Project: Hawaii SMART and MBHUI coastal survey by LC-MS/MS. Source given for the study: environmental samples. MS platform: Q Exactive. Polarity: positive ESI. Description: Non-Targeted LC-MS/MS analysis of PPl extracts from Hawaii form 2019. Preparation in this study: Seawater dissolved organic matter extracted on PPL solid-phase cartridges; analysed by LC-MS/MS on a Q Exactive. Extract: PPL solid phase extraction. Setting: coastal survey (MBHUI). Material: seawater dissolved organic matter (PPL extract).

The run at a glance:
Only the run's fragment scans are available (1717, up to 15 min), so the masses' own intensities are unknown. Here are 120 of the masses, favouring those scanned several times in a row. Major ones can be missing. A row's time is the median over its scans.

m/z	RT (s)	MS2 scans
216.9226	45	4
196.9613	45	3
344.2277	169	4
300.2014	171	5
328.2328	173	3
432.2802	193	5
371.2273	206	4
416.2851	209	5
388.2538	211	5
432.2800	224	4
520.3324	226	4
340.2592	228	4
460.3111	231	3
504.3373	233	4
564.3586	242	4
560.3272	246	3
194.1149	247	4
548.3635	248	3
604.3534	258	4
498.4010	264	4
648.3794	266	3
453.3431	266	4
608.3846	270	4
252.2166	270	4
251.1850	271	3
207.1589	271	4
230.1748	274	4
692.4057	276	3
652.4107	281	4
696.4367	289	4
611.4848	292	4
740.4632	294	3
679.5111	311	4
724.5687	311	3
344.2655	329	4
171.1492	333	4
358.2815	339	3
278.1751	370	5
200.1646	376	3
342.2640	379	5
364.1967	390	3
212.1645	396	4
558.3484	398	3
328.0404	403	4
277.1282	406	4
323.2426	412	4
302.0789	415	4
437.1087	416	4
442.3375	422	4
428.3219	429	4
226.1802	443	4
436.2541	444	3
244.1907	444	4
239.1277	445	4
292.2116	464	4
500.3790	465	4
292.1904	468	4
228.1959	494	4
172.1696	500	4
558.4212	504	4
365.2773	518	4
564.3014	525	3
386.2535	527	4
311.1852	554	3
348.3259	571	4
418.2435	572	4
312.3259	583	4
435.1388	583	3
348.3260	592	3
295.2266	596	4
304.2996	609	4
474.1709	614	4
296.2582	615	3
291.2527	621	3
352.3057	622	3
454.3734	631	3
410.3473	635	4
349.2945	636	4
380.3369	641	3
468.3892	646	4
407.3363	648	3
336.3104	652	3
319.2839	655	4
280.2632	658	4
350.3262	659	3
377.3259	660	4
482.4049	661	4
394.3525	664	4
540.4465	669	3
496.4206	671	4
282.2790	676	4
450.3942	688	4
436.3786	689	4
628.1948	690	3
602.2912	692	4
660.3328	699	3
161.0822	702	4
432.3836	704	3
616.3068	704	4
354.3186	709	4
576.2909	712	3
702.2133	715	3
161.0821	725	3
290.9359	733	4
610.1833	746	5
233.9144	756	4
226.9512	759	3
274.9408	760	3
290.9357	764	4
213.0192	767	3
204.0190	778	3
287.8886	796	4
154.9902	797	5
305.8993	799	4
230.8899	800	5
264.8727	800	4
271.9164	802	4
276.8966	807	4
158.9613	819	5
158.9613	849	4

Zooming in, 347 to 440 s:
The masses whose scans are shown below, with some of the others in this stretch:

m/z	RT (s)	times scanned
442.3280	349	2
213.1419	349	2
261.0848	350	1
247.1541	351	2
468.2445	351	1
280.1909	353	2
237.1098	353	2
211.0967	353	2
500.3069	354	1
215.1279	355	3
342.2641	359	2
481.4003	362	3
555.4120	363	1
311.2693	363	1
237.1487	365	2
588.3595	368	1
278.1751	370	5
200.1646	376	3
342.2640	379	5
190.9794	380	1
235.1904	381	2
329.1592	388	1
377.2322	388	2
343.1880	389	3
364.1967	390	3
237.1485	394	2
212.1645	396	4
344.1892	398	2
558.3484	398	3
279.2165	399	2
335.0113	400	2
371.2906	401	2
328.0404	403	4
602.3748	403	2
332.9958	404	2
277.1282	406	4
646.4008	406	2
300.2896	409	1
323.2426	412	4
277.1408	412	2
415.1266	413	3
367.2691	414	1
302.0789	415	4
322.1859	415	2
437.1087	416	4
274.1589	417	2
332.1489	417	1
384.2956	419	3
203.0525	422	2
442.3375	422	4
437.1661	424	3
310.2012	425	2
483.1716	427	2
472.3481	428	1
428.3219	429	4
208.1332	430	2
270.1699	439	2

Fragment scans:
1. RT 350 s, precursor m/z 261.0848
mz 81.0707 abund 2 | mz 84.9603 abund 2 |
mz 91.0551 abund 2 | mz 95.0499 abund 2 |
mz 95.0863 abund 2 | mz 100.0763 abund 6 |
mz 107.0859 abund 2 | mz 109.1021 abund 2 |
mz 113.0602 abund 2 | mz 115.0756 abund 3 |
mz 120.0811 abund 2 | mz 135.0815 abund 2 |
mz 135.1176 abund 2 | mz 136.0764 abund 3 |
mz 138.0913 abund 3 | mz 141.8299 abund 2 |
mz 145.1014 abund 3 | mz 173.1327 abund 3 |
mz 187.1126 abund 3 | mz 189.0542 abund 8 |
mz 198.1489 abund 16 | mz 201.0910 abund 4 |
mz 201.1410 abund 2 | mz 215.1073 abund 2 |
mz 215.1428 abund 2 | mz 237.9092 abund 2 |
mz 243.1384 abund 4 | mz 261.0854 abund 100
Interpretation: By mass alone: 136.0764 C8H10NO+, 115.0756 C6H11O2+, 113.0602 C6H9O2+, 100.0763 C5H10NO+, 81.0707 C6H9+. No confident formula. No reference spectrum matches.

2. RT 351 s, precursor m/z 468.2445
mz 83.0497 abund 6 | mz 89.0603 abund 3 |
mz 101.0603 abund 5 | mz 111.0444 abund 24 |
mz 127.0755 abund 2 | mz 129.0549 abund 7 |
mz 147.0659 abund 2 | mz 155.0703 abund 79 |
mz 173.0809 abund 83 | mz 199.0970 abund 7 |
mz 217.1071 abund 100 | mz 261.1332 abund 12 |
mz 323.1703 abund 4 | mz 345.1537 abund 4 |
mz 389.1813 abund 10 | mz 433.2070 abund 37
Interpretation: Peaks explained: 217.1071 C10H17O5+, 173.0809 C8H13O4+, 155.0703 C8H11O3+. Ion C20H38NO11+, likely [M+NH4]+ of C20H34O11; structure open. Estimated probability 0.97.
Ranked candidates for C20H34O11 [M+NH4]+:
- 0.07 O=C(O)CCCCC(=O)OCCOCCOCCOCCOC(=O)CCCCC(=O)O
- 0.05 O=C(CCCCC(=O)OCCOCCOC(=O)CCCCC(=O)OCCO)OCCO (in silico)
- 0.88 something else

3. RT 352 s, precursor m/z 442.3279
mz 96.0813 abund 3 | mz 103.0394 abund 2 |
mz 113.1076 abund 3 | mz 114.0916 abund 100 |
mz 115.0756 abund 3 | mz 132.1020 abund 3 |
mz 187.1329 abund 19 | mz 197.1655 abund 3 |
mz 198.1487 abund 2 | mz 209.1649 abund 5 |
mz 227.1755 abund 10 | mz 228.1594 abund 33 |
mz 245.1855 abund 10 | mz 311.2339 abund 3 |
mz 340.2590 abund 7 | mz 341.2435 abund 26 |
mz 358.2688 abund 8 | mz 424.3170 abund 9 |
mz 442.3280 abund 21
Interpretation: Assigned product ions: 228.1594 C12H22NO3+, 114.0916 C6H12NO+. Tentative composition C23H44N3O5+. Estimated probability 0.63.

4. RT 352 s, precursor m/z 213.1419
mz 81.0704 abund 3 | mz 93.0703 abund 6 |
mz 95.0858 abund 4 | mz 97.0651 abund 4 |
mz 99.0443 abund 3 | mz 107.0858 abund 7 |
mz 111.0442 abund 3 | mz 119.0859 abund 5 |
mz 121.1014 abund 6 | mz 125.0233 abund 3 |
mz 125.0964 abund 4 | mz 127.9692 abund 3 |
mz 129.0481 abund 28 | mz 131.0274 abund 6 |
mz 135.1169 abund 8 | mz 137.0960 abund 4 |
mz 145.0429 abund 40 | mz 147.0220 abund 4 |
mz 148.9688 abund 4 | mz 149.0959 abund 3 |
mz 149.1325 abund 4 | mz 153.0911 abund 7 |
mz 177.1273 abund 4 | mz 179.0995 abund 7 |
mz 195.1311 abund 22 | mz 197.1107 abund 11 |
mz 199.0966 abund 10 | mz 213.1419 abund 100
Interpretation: Mass differences fit H2O to 195.1311. By mass alone: 135.1169 C10H15+, 121.1014 C9H13+, 107.0858 C8H11+, 95.0858 C7H11+, 93.0703 C7H9+. No confident formula. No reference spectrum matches.

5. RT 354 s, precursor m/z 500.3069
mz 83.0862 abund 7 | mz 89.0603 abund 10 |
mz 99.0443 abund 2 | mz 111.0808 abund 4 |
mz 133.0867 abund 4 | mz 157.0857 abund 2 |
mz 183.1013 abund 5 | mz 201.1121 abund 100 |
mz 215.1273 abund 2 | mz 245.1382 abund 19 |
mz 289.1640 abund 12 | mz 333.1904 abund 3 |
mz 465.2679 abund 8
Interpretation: Assigned ions: 245.1382 C12H21O5+, 201.1121 C10H17O4+, 183.1013 C10H15O3+, 133.0867 C6H13O3+, 89.0603 C4H9O2+, 83.0862 C6H11+. Ion C22H46NO11+, likely [M+NH4]+ of C22H42O11; structure open. Estimated probability 0.97.

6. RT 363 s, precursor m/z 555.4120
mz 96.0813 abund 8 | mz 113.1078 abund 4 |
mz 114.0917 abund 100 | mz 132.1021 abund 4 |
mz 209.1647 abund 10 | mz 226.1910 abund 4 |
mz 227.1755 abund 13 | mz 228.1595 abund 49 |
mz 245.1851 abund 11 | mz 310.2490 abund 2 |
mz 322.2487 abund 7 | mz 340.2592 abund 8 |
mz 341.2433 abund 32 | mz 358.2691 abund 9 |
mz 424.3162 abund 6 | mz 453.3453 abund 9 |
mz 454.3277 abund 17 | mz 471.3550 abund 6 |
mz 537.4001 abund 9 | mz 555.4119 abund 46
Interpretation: Fragments: 454.3277 C24H44N3O5+, 341.2433 C18H33N2O4+, 228.1595 C12H22NO3+, 227.1755 C12H23N2O2+, 209.1647 C12H21N2O+, 114.0917 C6H12NO+. Ion C29H55N4O6+, likely [M+H]+ of C29H54N4O6; structure open. Estimated probability 0.92.
Ranked candidates for C29H54N4O6 [M+H]+:
- 0.16 CCCCC(=O)NCCCCCC(=O)NCCCCCC(=O)NCCCCCC(=O)NCCCCCC(=O)O (in silico)
- 0.84 something else

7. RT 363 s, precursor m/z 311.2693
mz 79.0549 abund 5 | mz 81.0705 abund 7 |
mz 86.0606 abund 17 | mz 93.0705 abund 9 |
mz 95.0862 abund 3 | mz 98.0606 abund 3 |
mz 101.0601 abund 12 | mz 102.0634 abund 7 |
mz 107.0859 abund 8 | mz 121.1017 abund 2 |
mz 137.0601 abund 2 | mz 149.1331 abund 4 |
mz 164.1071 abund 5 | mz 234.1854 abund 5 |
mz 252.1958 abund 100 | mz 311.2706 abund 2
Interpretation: Peaks explained: 252.1958 C15H26NO2+, 101.0601 C5H9O2+, 86.0606 C4H8NO+. The ion is C18H35N2O2+. Estimated probability 0.99.

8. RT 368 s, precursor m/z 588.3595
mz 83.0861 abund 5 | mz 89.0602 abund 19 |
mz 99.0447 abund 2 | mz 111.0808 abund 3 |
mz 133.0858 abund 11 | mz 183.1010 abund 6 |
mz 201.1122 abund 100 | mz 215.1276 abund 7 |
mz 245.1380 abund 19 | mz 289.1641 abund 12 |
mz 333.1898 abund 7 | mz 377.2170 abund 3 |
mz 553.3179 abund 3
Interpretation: Fragments: 215.1276 C11H19O4+, 201.1122 C10H17O4+, 133.0858 C6H13O3+, 89.0602 C4H9O2+, 83.0861 C6H11+. Ion C26H54NO13+, likely [M+NH4]+ of C26H50O13; structure open. Estimated probability 0.99.
Ranked candidates for C26H50O13 [M+NH4]+:
- 0.19 O=C(CCCCCCC(=O)OCCOCCOCCOCCOCCO)OCCOCCOCCOCCO (in silico)
- 0.81 something else

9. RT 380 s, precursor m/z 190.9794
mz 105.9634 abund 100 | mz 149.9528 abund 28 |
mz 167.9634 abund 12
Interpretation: Likely inorganic or metal-containing ion. Estimated probability 0.80.

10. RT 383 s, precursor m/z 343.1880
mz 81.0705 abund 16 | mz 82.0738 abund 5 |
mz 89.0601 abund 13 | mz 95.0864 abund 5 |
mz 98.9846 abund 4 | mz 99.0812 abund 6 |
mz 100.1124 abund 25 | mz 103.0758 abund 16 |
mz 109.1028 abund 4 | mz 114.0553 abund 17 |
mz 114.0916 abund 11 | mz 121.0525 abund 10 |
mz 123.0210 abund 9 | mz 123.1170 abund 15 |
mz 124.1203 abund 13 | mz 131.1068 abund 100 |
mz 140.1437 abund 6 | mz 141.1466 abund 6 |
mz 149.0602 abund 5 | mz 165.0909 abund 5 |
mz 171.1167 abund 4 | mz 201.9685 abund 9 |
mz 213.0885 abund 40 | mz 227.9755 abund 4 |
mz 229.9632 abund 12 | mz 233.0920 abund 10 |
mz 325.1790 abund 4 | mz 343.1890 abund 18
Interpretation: The ion is C19H28NaO4+. This ion alone may not settle the call. Estimated probability 0.92.

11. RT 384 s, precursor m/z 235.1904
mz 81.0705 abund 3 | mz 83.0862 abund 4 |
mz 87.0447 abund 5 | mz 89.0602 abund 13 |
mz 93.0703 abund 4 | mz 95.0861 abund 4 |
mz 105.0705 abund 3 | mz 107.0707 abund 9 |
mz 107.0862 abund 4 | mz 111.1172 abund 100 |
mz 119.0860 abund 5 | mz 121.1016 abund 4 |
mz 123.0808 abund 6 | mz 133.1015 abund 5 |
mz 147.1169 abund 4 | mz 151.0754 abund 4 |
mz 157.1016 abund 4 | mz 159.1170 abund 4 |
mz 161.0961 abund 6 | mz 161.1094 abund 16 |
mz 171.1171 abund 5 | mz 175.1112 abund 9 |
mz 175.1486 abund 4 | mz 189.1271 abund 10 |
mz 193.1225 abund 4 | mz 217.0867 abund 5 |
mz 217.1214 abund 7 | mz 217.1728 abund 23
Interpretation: Peaks explained: 111.1172 C8H15+, 107.0707 C4H11O3+, 89.0602 C4H9O2+. Ion C12H27O4+, likely [M+H]+ of C12H26O4; structure open. Estimated probability 0.83.

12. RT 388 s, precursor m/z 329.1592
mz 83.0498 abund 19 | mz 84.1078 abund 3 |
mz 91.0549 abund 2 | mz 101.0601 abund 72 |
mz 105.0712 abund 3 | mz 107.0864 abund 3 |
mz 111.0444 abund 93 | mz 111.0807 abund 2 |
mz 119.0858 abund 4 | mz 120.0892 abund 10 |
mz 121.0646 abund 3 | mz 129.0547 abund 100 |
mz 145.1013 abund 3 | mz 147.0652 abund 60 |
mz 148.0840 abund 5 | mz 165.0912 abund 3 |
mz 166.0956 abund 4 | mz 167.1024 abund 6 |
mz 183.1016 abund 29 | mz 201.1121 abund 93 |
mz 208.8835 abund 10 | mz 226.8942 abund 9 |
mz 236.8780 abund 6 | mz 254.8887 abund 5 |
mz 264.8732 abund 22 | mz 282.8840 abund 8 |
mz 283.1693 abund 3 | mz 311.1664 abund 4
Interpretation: Assigned ions: 201.1121 C10H17O4+, 129.0547 C6H9O3+, 111.0444 C6H7O2+, 101.0601 C5H9O2+. The ion is C16H25O7+. Estimated probability 0.99.
Ranked candidates for C16H26O8 [M+H-H2O]+:
- 0.31 6-[4-(5-carboxypentanoyloxy)butoxy]-6-oxohexanoic acid, O=C(O)CCCCC(=O)OCCCCOC(=O)CCCCC(=O)O
- 0.12 6-[3-(5-carboxypentanoyloxy)butoxy]-6-oxohexanoic acid, CC(CCOC(=O)CCCCC(=O)O)OC(=O)CCCCC(=O)O
- 0.12 CC(COC(=O)CCCCC(=O)O)COC(=O)CCCCC(=O)O
- 0.45 something else

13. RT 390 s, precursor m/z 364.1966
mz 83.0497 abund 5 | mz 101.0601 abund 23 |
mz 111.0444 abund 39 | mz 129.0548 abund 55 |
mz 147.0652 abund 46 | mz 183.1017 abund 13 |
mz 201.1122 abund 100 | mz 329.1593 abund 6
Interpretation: Tentatively 6-[4-(5-carboxypentanoyloxy)butoxy]-6-oxohexanoic acid, O=C(O)CCCCC(=O)OCCCCOC(=O)CCCCC(=O)O (C16H26O8, [M+NH4]+). Estimated probability 0.63. Class: Carboxylic acids and derivatives.
Ranked candidates for C16H26O8 [M+NH4]+:
- 0.63 6-[4-(5-carboxypentanoyloxy)butoxy]-6-oxohexanoic acid, O=C(O)CCCCC(=O)OCCCCOC(=O)CCCCC(=O)O
- 0.15 6-[3-(5-carboxypentanoyloxy)butoxy]-6-oxohexanoic acid, CC(CCOC(=O)CCCCC(=O)O)OC(=O)CCCCC(=O)O
- 0.22 something else

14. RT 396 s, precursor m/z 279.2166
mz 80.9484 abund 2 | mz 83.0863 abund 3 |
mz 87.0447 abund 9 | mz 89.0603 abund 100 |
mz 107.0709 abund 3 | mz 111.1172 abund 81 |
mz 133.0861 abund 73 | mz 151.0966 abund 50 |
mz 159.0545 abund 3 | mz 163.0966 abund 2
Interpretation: Ion C14H31O5+, likely [M+H]+ of C14H30O5; structure open. Estimated probability 0.96. Class: Organooxygen compounds.
Ranked candidates for C14H30O5 [M+H]+:
- 0.07 8-[2-[2-(2-hydroxyethoxy)ethoxy]ethoxy]octan-1-ol, OCCCCCCCCOCCOCCOCCO
- 0.03 1-[2-[2-(2-hydroxyethoxy)ethoxy]ethoxy]octan-2-ol, CCCCCCC(O)COCCOCCOCCO
- 0.90 something else

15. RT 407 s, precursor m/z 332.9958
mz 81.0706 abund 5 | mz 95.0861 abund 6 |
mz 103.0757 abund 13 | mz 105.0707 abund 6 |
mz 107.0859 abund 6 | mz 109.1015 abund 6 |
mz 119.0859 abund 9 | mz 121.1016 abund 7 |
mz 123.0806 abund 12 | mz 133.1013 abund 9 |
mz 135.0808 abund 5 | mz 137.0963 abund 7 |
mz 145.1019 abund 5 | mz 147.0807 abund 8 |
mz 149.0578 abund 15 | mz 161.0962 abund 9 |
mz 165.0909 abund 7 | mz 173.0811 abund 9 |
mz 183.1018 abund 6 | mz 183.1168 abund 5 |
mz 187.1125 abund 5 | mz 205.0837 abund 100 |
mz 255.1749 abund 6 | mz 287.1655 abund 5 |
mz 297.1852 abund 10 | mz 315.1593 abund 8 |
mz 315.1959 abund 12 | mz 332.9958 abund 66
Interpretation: By mass alone: 123.0806 C8H11O+, 121.1016 C9H13+, 119.0859 C9H11+, 103.0757 C5H11O2+, 95.0861 C7H11+. No confident formula. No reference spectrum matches.

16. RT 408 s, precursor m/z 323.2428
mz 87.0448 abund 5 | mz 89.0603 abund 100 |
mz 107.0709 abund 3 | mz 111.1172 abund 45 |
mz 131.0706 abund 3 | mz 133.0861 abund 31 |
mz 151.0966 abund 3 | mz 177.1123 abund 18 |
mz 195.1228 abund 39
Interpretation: Assigned product ions: 195.1228 C8H19O5+, 111.1172 C8H15+, 89.0603 C4H9O2+. Ion C16H35O6+, likely [M+H]+ of C16H34O6; structure open. Estimated probability 0.98.

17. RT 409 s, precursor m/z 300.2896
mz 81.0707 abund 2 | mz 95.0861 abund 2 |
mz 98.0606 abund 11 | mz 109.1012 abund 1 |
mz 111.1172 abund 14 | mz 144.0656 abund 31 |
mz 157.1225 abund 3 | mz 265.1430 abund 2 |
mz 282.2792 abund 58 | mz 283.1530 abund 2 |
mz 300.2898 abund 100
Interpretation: The ion is C18H38NO2+. May be an in-source fragment. Estimated probability 0.99.

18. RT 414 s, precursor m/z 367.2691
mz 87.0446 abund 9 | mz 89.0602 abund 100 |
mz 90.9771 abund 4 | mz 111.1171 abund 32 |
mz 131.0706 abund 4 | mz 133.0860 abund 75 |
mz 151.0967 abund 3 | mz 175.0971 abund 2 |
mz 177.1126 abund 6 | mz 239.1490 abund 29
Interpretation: Assigned product ions: 239.1490 C10H23O6+, 133.0860 C6H13O3+, 111.1171 C8H15+, 89.0602 C4H9O2+. Ion C18H39O7+, likely [M+H]+ of C18H38O7; structure open. Estimated probability 0.98. Class: Organooxygen compounds.
Ranked candidates for C18H38O7 [M+H]+:
- 0.18 CCCCCCC(O)COCCOCCOCCOCCOCCO
- 0.11 OCCCCCCCCOCCOCCOCCOCCOCCO
- 0.71 something else

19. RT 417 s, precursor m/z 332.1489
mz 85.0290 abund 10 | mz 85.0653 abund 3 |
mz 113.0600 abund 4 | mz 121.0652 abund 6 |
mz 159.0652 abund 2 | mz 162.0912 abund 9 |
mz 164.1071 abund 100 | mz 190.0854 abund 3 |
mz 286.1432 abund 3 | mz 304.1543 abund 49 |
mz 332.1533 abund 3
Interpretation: Assigned product ions: 304.1543 C17H22NO4+, 164.1071 C10H14NO+. The ion is C18H22NO5+. Estimated probability 0.97.

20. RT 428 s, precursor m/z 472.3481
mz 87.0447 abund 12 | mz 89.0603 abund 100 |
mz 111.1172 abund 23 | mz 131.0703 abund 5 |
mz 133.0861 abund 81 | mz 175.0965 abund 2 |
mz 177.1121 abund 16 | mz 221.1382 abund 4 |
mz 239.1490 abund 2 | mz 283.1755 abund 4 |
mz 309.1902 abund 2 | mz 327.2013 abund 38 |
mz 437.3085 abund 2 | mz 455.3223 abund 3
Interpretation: Assigned ions: 327.2013 C14H31O8+, 177.1121 C8H17O4+, 133.0861 C6H13O3+, 111.1172 C8H15+, 89.0603 C4H9O2+, 87.0447 C4H7O2+. Ion C22H50NO9+, likely [M+NH4]+ of C22H46O9; structure open. Estimated probability 0.96.
Ranked candidates for C22H46O9 [M+NH4]+:
- 0.08 CCCCCCC(O)COCCOCCOCCOCCOCCOCCOCCO
- 0.03 OCCCCCCCCOCCOCCOCCOCCOCCOCCOCCO (in silico)
- 0.89 something else

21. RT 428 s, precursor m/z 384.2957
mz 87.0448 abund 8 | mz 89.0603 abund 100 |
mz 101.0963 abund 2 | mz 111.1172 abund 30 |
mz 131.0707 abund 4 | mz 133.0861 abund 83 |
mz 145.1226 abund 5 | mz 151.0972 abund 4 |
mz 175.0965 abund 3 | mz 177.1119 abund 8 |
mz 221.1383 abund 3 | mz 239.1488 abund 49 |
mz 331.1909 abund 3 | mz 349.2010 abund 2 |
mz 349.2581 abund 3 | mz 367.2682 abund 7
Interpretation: This mass peaks at the same time as that of scan 18, and together they fit one molecule, C18H38O7, as [M+H]+ there and [M+NH4]+ here. That would make the ion C18H42NO7+.
Ranked candidates for C18H38O7 [M+NH4]+:
- 0.13 OCCCCCCCCOCCOCCOCCOCCOCCO
- 0.08 CCCCCCC(O)COCCOCCOCCOCCOCCO
- 0.79 something else

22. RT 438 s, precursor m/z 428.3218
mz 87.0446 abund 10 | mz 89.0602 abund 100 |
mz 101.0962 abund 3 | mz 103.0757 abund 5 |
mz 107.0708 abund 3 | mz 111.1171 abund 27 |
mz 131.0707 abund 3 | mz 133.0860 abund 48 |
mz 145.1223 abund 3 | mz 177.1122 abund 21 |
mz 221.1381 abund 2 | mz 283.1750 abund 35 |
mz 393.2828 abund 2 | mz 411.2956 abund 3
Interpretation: Assigned ions: 283.1750 C12H27O7+, 133.0860 C6H13O3+, 89.0602 C4H9O2+. Ion C20H46NO8+, likely [M+NH4]+ of C20H42O8; structure open. Estimated probability 0.96.
Ranked candidates for C20H42O8 [M+NH4]+:
- 0.13 OCCCCCCCCOCCOCCOCCOCCOCCOCCO
- 0.10 CCCCCCC(O)COCCOCCOCCOCCOCCOCCO
- 0.77 something else

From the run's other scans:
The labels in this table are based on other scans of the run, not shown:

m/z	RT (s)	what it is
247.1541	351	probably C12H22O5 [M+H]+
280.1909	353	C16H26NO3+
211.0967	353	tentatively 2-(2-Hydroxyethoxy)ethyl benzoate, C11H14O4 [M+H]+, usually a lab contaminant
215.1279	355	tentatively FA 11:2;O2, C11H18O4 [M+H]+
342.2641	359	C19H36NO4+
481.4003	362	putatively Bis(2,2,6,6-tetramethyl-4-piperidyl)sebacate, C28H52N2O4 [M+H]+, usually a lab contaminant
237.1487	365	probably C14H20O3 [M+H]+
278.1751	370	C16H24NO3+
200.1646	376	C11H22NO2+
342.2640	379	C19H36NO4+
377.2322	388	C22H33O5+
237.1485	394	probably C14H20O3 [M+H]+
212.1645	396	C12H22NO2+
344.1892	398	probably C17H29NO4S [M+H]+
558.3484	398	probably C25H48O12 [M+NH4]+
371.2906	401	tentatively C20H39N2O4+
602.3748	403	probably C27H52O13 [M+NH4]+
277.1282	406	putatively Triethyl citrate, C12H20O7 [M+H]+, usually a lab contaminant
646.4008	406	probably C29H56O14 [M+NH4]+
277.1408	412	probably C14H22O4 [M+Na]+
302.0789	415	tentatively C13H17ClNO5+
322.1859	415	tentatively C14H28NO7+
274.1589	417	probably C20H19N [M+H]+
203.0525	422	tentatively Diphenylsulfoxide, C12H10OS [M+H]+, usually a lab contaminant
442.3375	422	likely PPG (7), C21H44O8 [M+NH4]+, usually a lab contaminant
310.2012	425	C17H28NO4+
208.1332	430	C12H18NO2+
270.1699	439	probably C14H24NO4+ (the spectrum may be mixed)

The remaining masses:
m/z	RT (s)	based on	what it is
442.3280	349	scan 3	tentatively C23H44N3O5+
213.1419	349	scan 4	unassigned
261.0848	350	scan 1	unassigned
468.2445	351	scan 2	probably C20H34O11 [M+NH4]+
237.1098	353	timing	probably [M+Na]+ of the molecule that gives 215.1279 (tentatively FA 11:2;O2)
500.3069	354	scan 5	probably C22H42O11 [M+NH4]+
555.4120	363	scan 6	probably C29H54N4O6 [M+H]+
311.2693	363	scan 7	C18H35N2O2+
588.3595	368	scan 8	probably C26H50O13 [M+NH4]+
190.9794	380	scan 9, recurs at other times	probably an inorganic or metal-containing ion (perhaps background, or a peak's tail)
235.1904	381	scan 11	probably C12H26O4 [M+H]+
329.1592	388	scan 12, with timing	probably [M+H-H2O]+ of the molecule that gives 364.1967 (C16H26O8), usually a lab contaminant
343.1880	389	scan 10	probably C19H28NaO4+
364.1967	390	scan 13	tentatively 6-[4-(5-carboxypentanoyloxy)butoxy]-6-oxohexanoic acid, C16H26O8 [M+NH4]+, usually a lab contaminant
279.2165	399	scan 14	probably C14H30O5 [M+H]+
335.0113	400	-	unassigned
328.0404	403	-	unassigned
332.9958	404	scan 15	unassigned
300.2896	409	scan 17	C18H38NO2+
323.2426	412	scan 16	probably C16H34O6 [M+H]+
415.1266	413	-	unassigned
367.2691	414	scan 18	probably C18H38O7 [M+H]+
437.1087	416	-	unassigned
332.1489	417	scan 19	C18H22NO5+
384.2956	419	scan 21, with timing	probably [M+NH4]+ of the molecule that gives 367.2691 (C18H38O7)
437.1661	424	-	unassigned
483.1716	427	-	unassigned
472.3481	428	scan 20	probably C22H46O9 [M+NH4]+
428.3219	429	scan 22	probably C20H42O8 [M+NH4]+

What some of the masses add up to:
- At 355 s, 2 masses probably come from one molecule, tentatively FA 11:2;O2 (C11H18O4): 215.1279 [M+H]+ and 237.1098 [M+Na]+.
- At 390 s, 2 masses probably come from one molecule, tentatively 6-[4-(5-carboxypentanoyloxy)butoxy]-6-oxohexanoic acid (C16H26O8), usually a lab contaminant: 364.1967 [M+NH4]+ and 329.1592 [M+H-H2O]+.
- At 414 s, 2 masses probably come from one molecule, C18H38O7: 367.2691 [M+H]+ and 384.2956 [M+NH4]+.